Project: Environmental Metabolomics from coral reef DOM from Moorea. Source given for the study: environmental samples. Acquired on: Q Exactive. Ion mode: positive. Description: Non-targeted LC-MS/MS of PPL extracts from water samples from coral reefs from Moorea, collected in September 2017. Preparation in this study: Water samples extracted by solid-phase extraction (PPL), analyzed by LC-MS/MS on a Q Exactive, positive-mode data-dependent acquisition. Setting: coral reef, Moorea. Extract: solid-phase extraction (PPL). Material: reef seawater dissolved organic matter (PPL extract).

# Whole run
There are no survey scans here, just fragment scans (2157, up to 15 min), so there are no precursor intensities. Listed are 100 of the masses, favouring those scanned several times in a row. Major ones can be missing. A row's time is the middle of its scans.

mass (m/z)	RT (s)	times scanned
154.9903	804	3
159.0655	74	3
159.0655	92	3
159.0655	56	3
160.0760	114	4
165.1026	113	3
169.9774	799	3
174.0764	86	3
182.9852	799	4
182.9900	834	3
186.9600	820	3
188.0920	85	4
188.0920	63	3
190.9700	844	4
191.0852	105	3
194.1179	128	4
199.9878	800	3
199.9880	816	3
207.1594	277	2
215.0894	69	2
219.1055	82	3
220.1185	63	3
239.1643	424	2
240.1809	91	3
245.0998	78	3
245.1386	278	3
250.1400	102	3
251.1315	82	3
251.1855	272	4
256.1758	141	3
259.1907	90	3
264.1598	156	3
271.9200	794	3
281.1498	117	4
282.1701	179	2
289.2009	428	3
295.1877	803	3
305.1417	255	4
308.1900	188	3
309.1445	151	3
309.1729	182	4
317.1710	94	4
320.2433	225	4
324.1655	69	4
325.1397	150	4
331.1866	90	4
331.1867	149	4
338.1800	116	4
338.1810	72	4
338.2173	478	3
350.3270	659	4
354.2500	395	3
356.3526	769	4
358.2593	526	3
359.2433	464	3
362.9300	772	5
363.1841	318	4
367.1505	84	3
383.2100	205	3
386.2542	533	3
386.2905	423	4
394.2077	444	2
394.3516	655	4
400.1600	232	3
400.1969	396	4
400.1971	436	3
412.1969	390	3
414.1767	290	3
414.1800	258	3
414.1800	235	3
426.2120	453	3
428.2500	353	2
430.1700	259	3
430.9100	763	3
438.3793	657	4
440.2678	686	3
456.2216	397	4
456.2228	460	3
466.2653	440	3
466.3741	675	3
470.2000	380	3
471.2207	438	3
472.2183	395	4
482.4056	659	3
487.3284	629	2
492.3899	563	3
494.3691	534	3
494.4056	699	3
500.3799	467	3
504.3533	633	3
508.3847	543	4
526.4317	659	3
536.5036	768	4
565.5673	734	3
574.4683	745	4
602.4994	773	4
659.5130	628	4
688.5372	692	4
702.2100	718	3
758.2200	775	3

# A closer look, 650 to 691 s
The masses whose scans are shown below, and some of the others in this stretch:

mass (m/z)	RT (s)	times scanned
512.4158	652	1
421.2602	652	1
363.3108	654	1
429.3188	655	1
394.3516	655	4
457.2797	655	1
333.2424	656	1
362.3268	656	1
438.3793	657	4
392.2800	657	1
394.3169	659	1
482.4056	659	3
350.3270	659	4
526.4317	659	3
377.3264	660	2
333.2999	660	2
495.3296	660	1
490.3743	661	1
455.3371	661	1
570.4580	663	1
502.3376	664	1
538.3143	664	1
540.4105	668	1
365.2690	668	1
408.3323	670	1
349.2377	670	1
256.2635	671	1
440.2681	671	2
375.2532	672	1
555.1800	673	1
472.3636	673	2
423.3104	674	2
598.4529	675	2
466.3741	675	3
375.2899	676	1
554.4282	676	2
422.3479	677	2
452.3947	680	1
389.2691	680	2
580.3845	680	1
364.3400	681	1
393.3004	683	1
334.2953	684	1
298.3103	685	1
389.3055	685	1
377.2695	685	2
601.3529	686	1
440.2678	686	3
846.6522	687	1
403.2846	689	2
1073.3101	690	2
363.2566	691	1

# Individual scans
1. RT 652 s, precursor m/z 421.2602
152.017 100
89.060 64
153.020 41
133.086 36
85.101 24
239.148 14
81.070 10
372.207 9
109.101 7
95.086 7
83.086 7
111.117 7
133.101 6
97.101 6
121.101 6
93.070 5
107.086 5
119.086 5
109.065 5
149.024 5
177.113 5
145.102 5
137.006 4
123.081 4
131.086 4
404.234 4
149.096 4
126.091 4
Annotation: Ion formula probably C24H37O6+. This scan alone may not settle the call.

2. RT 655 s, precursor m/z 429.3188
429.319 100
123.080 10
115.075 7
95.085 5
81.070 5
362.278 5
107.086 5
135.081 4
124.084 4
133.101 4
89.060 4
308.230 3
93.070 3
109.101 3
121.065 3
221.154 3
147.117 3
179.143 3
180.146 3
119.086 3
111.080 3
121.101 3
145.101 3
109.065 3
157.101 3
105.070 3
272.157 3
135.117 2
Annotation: Likely formula C22H46O6 ([M+Na]+, ion C22H46NaO6+). Another ion of the same compound would help confirm this.
Annotated peaks:
429.319: precursor
221.154: C14H21O2+
179.143: C12H19O+
157.101: C12H13+
147.117: C11H15+
145.101: C11H13+
135.117: C10H15+
135.081: C9H11O+
133.101: C10H13+
123.080: C8H11O+
121.101: C9H13+
121.065: C8H9O+
119.086: C9H11+
115.075: C6H11O2+
111.080: C7H11O+
109.101: C8H13+
109.065: C7H9O+
107.086: C8H11+
105.070: C8H9+
95.085: C7H11+
93.070: C7H9+
81.070: C6H9+

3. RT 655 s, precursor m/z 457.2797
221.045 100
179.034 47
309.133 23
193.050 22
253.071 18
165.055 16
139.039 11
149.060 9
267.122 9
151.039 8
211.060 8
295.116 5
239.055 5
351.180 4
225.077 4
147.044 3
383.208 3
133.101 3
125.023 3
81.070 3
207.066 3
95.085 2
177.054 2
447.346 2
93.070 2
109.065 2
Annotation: Ion formula probably C24H41O8+.
Annotated peaks:
267.122: C14H19O5+
239.055: C11H11O6+
221.045: C11H9O5+
211.060: C10H11O5+
193.050: C10H9O4+
179.034: C9H7O4+
165.055: C9H9O3+
151.039: C8H7O3+
149.060: C9H9O2+
139.039: C7H7O3+

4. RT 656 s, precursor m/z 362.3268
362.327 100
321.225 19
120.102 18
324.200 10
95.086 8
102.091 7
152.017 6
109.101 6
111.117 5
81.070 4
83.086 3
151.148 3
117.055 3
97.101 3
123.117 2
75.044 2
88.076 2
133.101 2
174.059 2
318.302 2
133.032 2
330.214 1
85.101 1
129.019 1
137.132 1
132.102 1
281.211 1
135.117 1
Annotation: Ion formula probably C20H44NO4+. Another ion of the same compound would help confirm this.
Annotated peaks:
362.327: precursor
151.148: C11H19+
137.132: C10H17+
135.117: C10H15+
133.101: C10H13+
132.102: C6H14NO2+
123.117: C9H15+
120.102: C5H14NO2+
117.055: C5H9O3+
111.117: C8H15+
109.101: C8H13+
102.091: C5H12NO+
97.101: C7H13+
95.086: C7H11+
88.076: C4H10NO+
85.101: C6H13+
83.086: C6H11+
81.070: C6H9+
75.044: C3H7O2+

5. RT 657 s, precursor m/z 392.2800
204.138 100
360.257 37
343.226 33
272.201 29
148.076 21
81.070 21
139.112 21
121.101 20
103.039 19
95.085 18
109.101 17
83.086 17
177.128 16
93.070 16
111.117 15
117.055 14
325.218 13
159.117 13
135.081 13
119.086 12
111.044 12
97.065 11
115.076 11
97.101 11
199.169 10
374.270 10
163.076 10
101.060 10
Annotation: Likely formula C23H37NO4 ([M+H]+, ion C23H38NO4+).
Annotated peaks:
374.270: C23H36NO3+ (loss of H2O)
325.218: C22H29O2+
272.201: C18H26NO+
204.138: C13H18NO+
199.169: C12H23O2+
177.128: C12H17O+
163.076: C10H11O2+
159.117: C12H15+
148.076: C9H10NO+
139.112: C9H15O+
135.081: C9H11O+
121.101: C9H13+
119.086: C9H11+
117.055: C5H9O3+
115.076: C6H11O2+
111.117: C8H15+
111.044: C6H7O2+
109.101: C8H13+
103.039: C4H7O3+
101.060: C5H9O2+
97.101: C7H13+
97.065: C6H9O+
95.085: C7H11+
93.070: C7H9+
83.086: C6H11+
81.070: C6H9+

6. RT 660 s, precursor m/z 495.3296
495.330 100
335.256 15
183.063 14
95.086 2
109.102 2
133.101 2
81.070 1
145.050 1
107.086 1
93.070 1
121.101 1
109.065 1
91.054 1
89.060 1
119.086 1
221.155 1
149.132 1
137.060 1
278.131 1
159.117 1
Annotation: Likely formula C26H48O7 ([M+Na]+, ion C26H48NaO7+).
Annotated peaks:
495.330: precursor
335.256: C19H36NaO3+
183.063: C7H12NaO4+
145.050: C6H9O4+
133.101: C10H13+
121.101: C9H13+
109.102: C8H13+
109.065: C7H9O+
107.086: C8H11+
95.086: C7H11+
93.070: C7H9+
91.054: C7H7+
81.070: C6H9+

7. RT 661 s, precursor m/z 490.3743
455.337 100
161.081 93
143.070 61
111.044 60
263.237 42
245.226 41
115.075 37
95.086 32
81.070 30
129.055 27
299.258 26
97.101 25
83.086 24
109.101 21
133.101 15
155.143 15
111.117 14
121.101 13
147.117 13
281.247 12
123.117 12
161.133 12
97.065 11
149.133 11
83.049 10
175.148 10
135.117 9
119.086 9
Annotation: Elutes with scan 6, and the two masses fit one molecule, C26H48O7, as [M+Na]+ there and [M+NH4]+ here. Tentatively CCCCCCCCC(O)C(CCCCCCCC(=O)OCC)OC(=O)CCCCC(=O)O or a related isomer (C26H48O7, [M+NH4]+).
Annotated peaks:
455.337: C26H47O6+ (loss of H2O + NH3)
299.258: C18H35O3+
281.247: C18H33O2+
263.237: C18H31O+
245.226: C18H29+
175.148: C13H19+
161.133: C12H17+
161.081: C7H13O4+
155.143: C10H19O+
149.133: C11H17+
147.117: C11H15+
143.070: C7H11O3+
135.117: C10H15+
133.101: C10H13+
129.055: C6H9O3+
123.117: C9H15+
121.101: C9H13+
119.086: C9H11+
115.075: C6H11O2+
111.117: C8H15+
111.044: C6H7O2+
109.101: C8H13+
97.101: C7H13+
97.065: C6H9O+
95.086: C7H11+
83.086: C6H11+
83.049: C5H7O+
81.070: C6H9+

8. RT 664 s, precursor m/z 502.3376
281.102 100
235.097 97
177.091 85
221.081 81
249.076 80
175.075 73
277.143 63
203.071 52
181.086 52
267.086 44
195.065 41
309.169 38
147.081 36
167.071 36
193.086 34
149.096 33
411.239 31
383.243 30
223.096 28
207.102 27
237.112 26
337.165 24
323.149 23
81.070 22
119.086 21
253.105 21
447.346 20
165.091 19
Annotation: Fragments with one fitting formula: 149.096 C10H13O+, 119.086 C9H11+, 81.070 C6H9+.

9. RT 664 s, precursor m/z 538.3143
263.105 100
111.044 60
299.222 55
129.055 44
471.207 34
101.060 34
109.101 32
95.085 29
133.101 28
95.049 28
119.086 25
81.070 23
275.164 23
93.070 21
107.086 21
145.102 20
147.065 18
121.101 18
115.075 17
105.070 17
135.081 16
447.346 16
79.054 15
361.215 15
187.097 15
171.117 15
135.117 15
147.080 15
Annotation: Ion formula probably C30H45NNaO6+. Another ion of the same compound would help confirm this.
Annotated peaks:
361.215: C23H30NaO2+
299.222: C17H31O4+
275.164: C17H23O3+
263.105: C16H16NaO2+
187.097: C9H15O4+
171.117: C13H15+
147.080: C10H11O+
147.065: C6H11O4+
145.102: C11H13+
135.117: C10H15+
135.081: C9H11O+
133.101: C10H13+
129.055: C6H9O3+
121.101: C9H13+
119.086: C9H11+
115.075: C6H11O2+
111.044: C6H7O2+
109.101: C8H13+
107.086: C8H11+
105.070: C8H9+
101.060: C5H9O2+
95.085: C7H11+
95.049: C6H7O+
93.070: C7H9+
81.070: C6H9+
79.054: C6H7+

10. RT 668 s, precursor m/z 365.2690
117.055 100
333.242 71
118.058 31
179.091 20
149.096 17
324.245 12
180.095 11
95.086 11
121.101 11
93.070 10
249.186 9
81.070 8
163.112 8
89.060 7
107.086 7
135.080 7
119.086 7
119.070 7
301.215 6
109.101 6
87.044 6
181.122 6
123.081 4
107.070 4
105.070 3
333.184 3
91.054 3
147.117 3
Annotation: Likely formula C22H36O4 ([M+H]+, ion C22H37O4+).
Annotated peaks:
333.242: C21H33O3+ (loss of CH4O)
249.186: C16H25O2+
181.122: C11H17O2+
163.112: C11H15O+
149.096: C10H13O+
135.080: C9H11O+
121.101: C9H13+
119.086: C9H11+
119.070: C5H11O3+
117.055: C5H9O3+
109.101: C8H13+
107.086: C8H11+
95.086: C7H11+
93.070: C7H9+
87.044: C4H7O2+
81.070: C6H9+

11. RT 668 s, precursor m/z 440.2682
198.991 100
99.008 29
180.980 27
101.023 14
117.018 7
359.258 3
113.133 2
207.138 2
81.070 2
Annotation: Tentatively Docusate, CCCCC(CC)COC(=O)CC(C(=O)OCC(CC)CCCC)S(=O)(=O)O (C20H38O7S, [M+NH4]+). Likely class: Fatty Acyls.
Possible structures for C20H38O7S [M+NH4]+ (probability):
Docusate, CCCCC(CC)COC(=O)CC(C(=O)OCC(CC)CCCC)S(=O)(=O)O (65%)
1,4-di(octan-3-yloxy)-1,4-dioxobutane-2-sulfonic acid, CCCCCC(CC)OC(=O)CC(C(=O)OC(CC)CCCCC)S(=O)(=O)O (4%)
1,4-dioctoxy-1,4-dioxobutane-2-sulfonic acid, CCCCCCCCOC(=O)CC(C(=O)OCCCCCCCC)S(=O)(=O)O (3%)
not listed (28%)
Annotated peaks:
198.991: C4H7O7S+
180.980: C4H5O6S+
117.018: C4H5O4+
101.023: C4H5O3+
99.008: C4H3O3+

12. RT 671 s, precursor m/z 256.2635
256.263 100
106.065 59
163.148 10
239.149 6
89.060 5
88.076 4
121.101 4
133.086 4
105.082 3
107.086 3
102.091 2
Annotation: Ion formula C16H34NO+; adduct and structure open.

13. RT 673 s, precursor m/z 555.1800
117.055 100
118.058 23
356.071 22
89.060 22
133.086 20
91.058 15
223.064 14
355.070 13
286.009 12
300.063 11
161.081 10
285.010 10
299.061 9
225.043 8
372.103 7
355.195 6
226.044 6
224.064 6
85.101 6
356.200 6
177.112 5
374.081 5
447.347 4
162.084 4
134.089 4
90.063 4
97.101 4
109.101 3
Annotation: Ion formula probably C20H35N4O10S2+. The call may need more than this one scan.
Annotated peaks:
374.081: C17H16N3O5S+
372.103: C14H18N3O9+
356.200: C17H30N3O3S+
355.070: C12H19O10S+
300.063: C15H14N3S2+
226.044: C12H8N3S+
225.043: C7H13O6S+
177.112: C8H17O4+
133.086: C6H13O3+
117.055: C5H9O3+
91.058: C4H11S+
89.060: C4H9O2+
85.101: C6H13+

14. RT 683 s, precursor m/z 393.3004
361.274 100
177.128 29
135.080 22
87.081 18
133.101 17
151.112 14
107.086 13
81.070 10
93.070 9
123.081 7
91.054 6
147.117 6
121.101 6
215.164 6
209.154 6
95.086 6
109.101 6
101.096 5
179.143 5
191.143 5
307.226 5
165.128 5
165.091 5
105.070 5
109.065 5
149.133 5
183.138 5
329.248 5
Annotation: Ion formula C24H41O4+; adduct and structure open.
Annotated peaks:
361.274: C23H37O3+ (loss of CH4O)
329.248: C22H33O2+
307.226: C19H31O3+ (loss of C5H10O)
215.164: C12H23O3+
209.154: C13H21O2+
191.143: C13H19O+
183.138: C11H19O2+
179.143: C12H19O+
177.128: C12H17O+
165.128: C11H17O+
165.091: C10H13O2+
151.112: C10H15O+
149.133: C11H17+
147.117: C11H15+
135.080: C9H11O+
133.101: C10H13+
123.081: C8H11O+
121.101: C9H13+
109.101: C8H13+
109.065: C7H9O+
107.086: C8H11+
105.070: C8H9+
101.096: C6H13O+
95.086: C7H11+
93.070: C7H9+
91.054: C7H7+
87.081: C5H11O+
81.070: C6H9+

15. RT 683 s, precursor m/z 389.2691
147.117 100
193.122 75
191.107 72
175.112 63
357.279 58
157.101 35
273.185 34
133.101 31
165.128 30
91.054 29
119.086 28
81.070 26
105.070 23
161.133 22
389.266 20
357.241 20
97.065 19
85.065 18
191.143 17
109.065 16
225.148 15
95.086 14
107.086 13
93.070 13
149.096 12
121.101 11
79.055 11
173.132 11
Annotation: Ion formula C24H37O4+; adduct and structure open.
Annotated peaks:
389.266: precursor
273.185: C18H25O2+
225.148: C13H21O3+
193.122: C12H17O2+
191.143: C13H19O+
191.107: C12H15O2+
175.112: C12H15O+
173.132: C13H17+
165.128: C11H17O+
161.133: C12H17+
157.101: C12H13+
149.096: C10H13O+
147.117: C11H15+
133.101: C10H13+
121.101: C9H13+
119.086: C9H11+
109.065: C7H9O+
107.086: C8H11+
105.070: C8H9+
97.065: C6H9O+
95.086: C7H11+
93.070: C7H9+
91.054: C7H7+
85.065: C5H9O+
81.070: C6H9+
79.055: C6H7+

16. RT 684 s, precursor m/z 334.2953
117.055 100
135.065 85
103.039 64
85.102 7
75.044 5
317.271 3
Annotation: Ion formula C18H40NO4+; adduct and structure open.
Annotated peaks:
135.065: C5H11O4+
117.055: C5H9O3+
103.039: C4H7O3+
85.102: C6H13+
75.044: C3H7O2+

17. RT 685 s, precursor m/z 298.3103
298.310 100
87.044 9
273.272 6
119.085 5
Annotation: Ion formula C19H40NO+; adduct and structure open. This scan alone may not settle the call.

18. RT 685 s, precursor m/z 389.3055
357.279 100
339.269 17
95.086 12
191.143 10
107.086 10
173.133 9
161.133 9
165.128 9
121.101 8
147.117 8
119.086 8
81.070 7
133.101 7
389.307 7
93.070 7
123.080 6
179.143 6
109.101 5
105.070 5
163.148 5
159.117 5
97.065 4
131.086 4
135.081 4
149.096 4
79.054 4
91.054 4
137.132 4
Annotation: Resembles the [M+H-H2O]+ spectrum of ChenoDeoxyCholic acid (CC(CCC(=O)O)C1CCC2C3C(O)CC4CC(O)CCC4(C)C3CCC12C, m/z 375.2894); the precursor differs by +CH2. Ion formula C25H41O3+. The scaffold is a hypothesis.
Annotated peaks:
389.307: precursor
357.279: C24H37O2+ (loss of CH4O)
339.269: C24H35O+
191.143: C13H19O+
173.133: C13H17+
163.148: C12H19+
161.133: C12H17+
159.117: C12H15+
147.117: C11H15+
137.132: C10H17+
133.101: C10H13+
131.086: C10H11+
121.101: C9H13+
119.086: C9H11+
109.101: C8H13+
107.086: C8H11+
105.070: C8H9+
95.086: C7H11+
93.070: C7H9+
91.054: C7H7+
81.070: C6H9+
79.054: C6H7+

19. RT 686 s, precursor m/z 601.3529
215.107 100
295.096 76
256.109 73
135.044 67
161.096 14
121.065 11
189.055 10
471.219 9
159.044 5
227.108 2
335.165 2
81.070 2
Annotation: Formula candidates: C38H49O6+, score 0.68. Top candidate: [M+H]+ of C38H48O6. If C38H49O6+: assigned product ions: 471.219 C30H31O5+, 295.096 C18H15O4+, 215.107 C14H15O2+, 189.055 C11H9O3+, 161.096 C11H13O+, 159.044 C10H7O2+, 135.044 C8H7O2+, 121.065 C8H9O+.

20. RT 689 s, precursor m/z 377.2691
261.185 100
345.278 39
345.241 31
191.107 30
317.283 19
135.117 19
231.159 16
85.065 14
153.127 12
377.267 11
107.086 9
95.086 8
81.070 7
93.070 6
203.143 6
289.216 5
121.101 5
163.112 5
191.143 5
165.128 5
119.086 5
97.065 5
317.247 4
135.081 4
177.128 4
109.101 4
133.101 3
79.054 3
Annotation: Likely formula C23H36O4 ([M+H]+, ion C23H37O4+). This scan alone may not settle the call.
Annotated peaks:
377.267: precursor
317.247: C21H33O2+ (loss of C2H4O2)
289.216: C19H29O2+ (loss of C4H8O2)
261.185: C17H25O2+
231.159: C12H23O4+
203.143: C14H19O+
191.143: C13H19O+
191.107: C12H15O2+
177.128: C12H17O+
165.128: C11H17O+
163.112: C11H15O+
153.127: C10H17O+
135.117: C10H15+
135.081: C9H11O+
121.101: C9H13+
119.086: C9H11+
107.086: C8H11+
97.065: C6H9O+
95.086: C7H11+
93.070: C7H9+
85.065: C5H9O+
81.070: C6H9+

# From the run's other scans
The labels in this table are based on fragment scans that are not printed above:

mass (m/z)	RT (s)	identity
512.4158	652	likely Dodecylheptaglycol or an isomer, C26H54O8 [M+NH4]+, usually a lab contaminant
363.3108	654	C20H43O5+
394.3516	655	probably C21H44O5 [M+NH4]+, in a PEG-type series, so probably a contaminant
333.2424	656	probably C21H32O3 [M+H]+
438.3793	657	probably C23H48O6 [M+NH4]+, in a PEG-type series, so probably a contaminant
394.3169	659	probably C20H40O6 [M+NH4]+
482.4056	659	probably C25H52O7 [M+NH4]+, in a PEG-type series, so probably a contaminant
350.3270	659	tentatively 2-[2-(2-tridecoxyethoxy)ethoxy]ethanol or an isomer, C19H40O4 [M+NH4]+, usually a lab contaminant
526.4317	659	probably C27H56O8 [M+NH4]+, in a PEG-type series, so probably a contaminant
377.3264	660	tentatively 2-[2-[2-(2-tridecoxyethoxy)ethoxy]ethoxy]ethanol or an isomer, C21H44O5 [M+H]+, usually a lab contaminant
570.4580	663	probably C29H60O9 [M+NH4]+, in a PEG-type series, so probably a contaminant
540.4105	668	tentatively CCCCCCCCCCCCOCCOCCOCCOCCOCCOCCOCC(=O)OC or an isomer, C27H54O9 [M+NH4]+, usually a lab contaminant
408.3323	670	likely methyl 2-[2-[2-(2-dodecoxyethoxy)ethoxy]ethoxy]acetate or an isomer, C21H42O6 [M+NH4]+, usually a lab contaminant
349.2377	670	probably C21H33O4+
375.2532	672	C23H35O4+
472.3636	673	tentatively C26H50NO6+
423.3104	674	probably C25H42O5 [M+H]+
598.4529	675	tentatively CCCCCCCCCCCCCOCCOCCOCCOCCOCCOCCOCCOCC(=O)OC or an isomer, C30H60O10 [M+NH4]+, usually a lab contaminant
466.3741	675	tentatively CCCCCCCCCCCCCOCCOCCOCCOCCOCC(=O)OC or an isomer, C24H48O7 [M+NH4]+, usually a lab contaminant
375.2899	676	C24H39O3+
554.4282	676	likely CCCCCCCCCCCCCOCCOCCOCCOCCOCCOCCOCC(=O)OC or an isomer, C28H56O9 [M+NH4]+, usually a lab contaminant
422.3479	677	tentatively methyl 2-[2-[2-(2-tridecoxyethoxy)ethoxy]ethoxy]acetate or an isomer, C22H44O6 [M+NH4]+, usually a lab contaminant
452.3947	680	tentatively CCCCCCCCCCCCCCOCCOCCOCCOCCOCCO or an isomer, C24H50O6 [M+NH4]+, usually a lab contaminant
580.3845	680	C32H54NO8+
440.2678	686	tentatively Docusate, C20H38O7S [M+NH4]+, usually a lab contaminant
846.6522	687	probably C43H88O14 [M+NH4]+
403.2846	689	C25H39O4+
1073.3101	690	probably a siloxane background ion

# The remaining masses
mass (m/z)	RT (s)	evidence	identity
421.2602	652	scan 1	tentatively C24H37O6+
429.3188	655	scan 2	probably C22H46O6 [M+Na]+
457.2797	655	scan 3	tentatively C24H41O8+
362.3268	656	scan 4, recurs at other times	tentatively C20H44NO4+ (perhaps background, or a peak's tail)
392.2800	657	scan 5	probably C23H37NO4 [M+H]+
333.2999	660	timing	probably [M+H]+ of the molecule that gives 350.3270 (tentatively 2-[2-(2-tridecoxyethoxy)ethoxy]ethanol or an isomer), usually a lab contaminant
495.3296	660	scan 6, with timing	probably [M+Na]+ of the molecule that gives 490.3743 (C26H48O7)
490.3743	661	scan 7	tentatively CCCCCCCCC(O)C(CCCCCCCC(=O)OCC)OC(=O)CCCCC(=O)O or an isomer, C26H48O7 [M+NH4]+
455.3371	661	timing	probably [M+H-H2O]+ of the molecule that gives 490.3743 (C26H48O7)
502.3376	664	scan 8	unknown
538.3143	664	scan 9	tentatively C30H45NNaO6+
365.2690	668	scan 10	probably C22H36O4 [M+H]+
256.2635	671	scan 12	probably C16H34NO+
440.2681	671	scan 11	tentatively Docusate, C20H38O7S [M+NH4]+, usually a lab contaminant
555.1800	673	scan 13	tentatively C20H35N4O10S2+
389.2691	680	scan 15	C24H37O4+
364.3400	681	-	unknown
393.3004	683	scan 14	C24H41O4+
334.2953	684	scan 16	C18H40NO4+, in a PEG-type series, so probably a contaminant
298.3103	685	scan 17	probably C19H40NO+
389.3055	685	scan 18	C25H41O3+
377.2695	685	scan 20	probably C23H36O4 [M+H]+
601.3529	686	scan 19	unknown
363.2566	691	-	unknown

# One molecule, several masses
- At 659 s, 2 masses probably come from one molecule, tentatively 2-[2-(2-tridecoxyethoxy)ethoxy]ethanol or an isomer (C19H40O4), usually a lab contaminant: 350.3270 [M+NH4]+ and 333.2999 [M+H]+.
- At 661 s, 3 masses probably come from one molecule, tentatively CCCCCCCCC(O)C(CCCCCCCC(=O)OCC)OC(=O)CCCCC(=O)O or an isomer (C26H48O7): 490.3743 [M+NH4]+, 495.3296 [M+Na]+ and 455.3371 [M+H-H2O]+.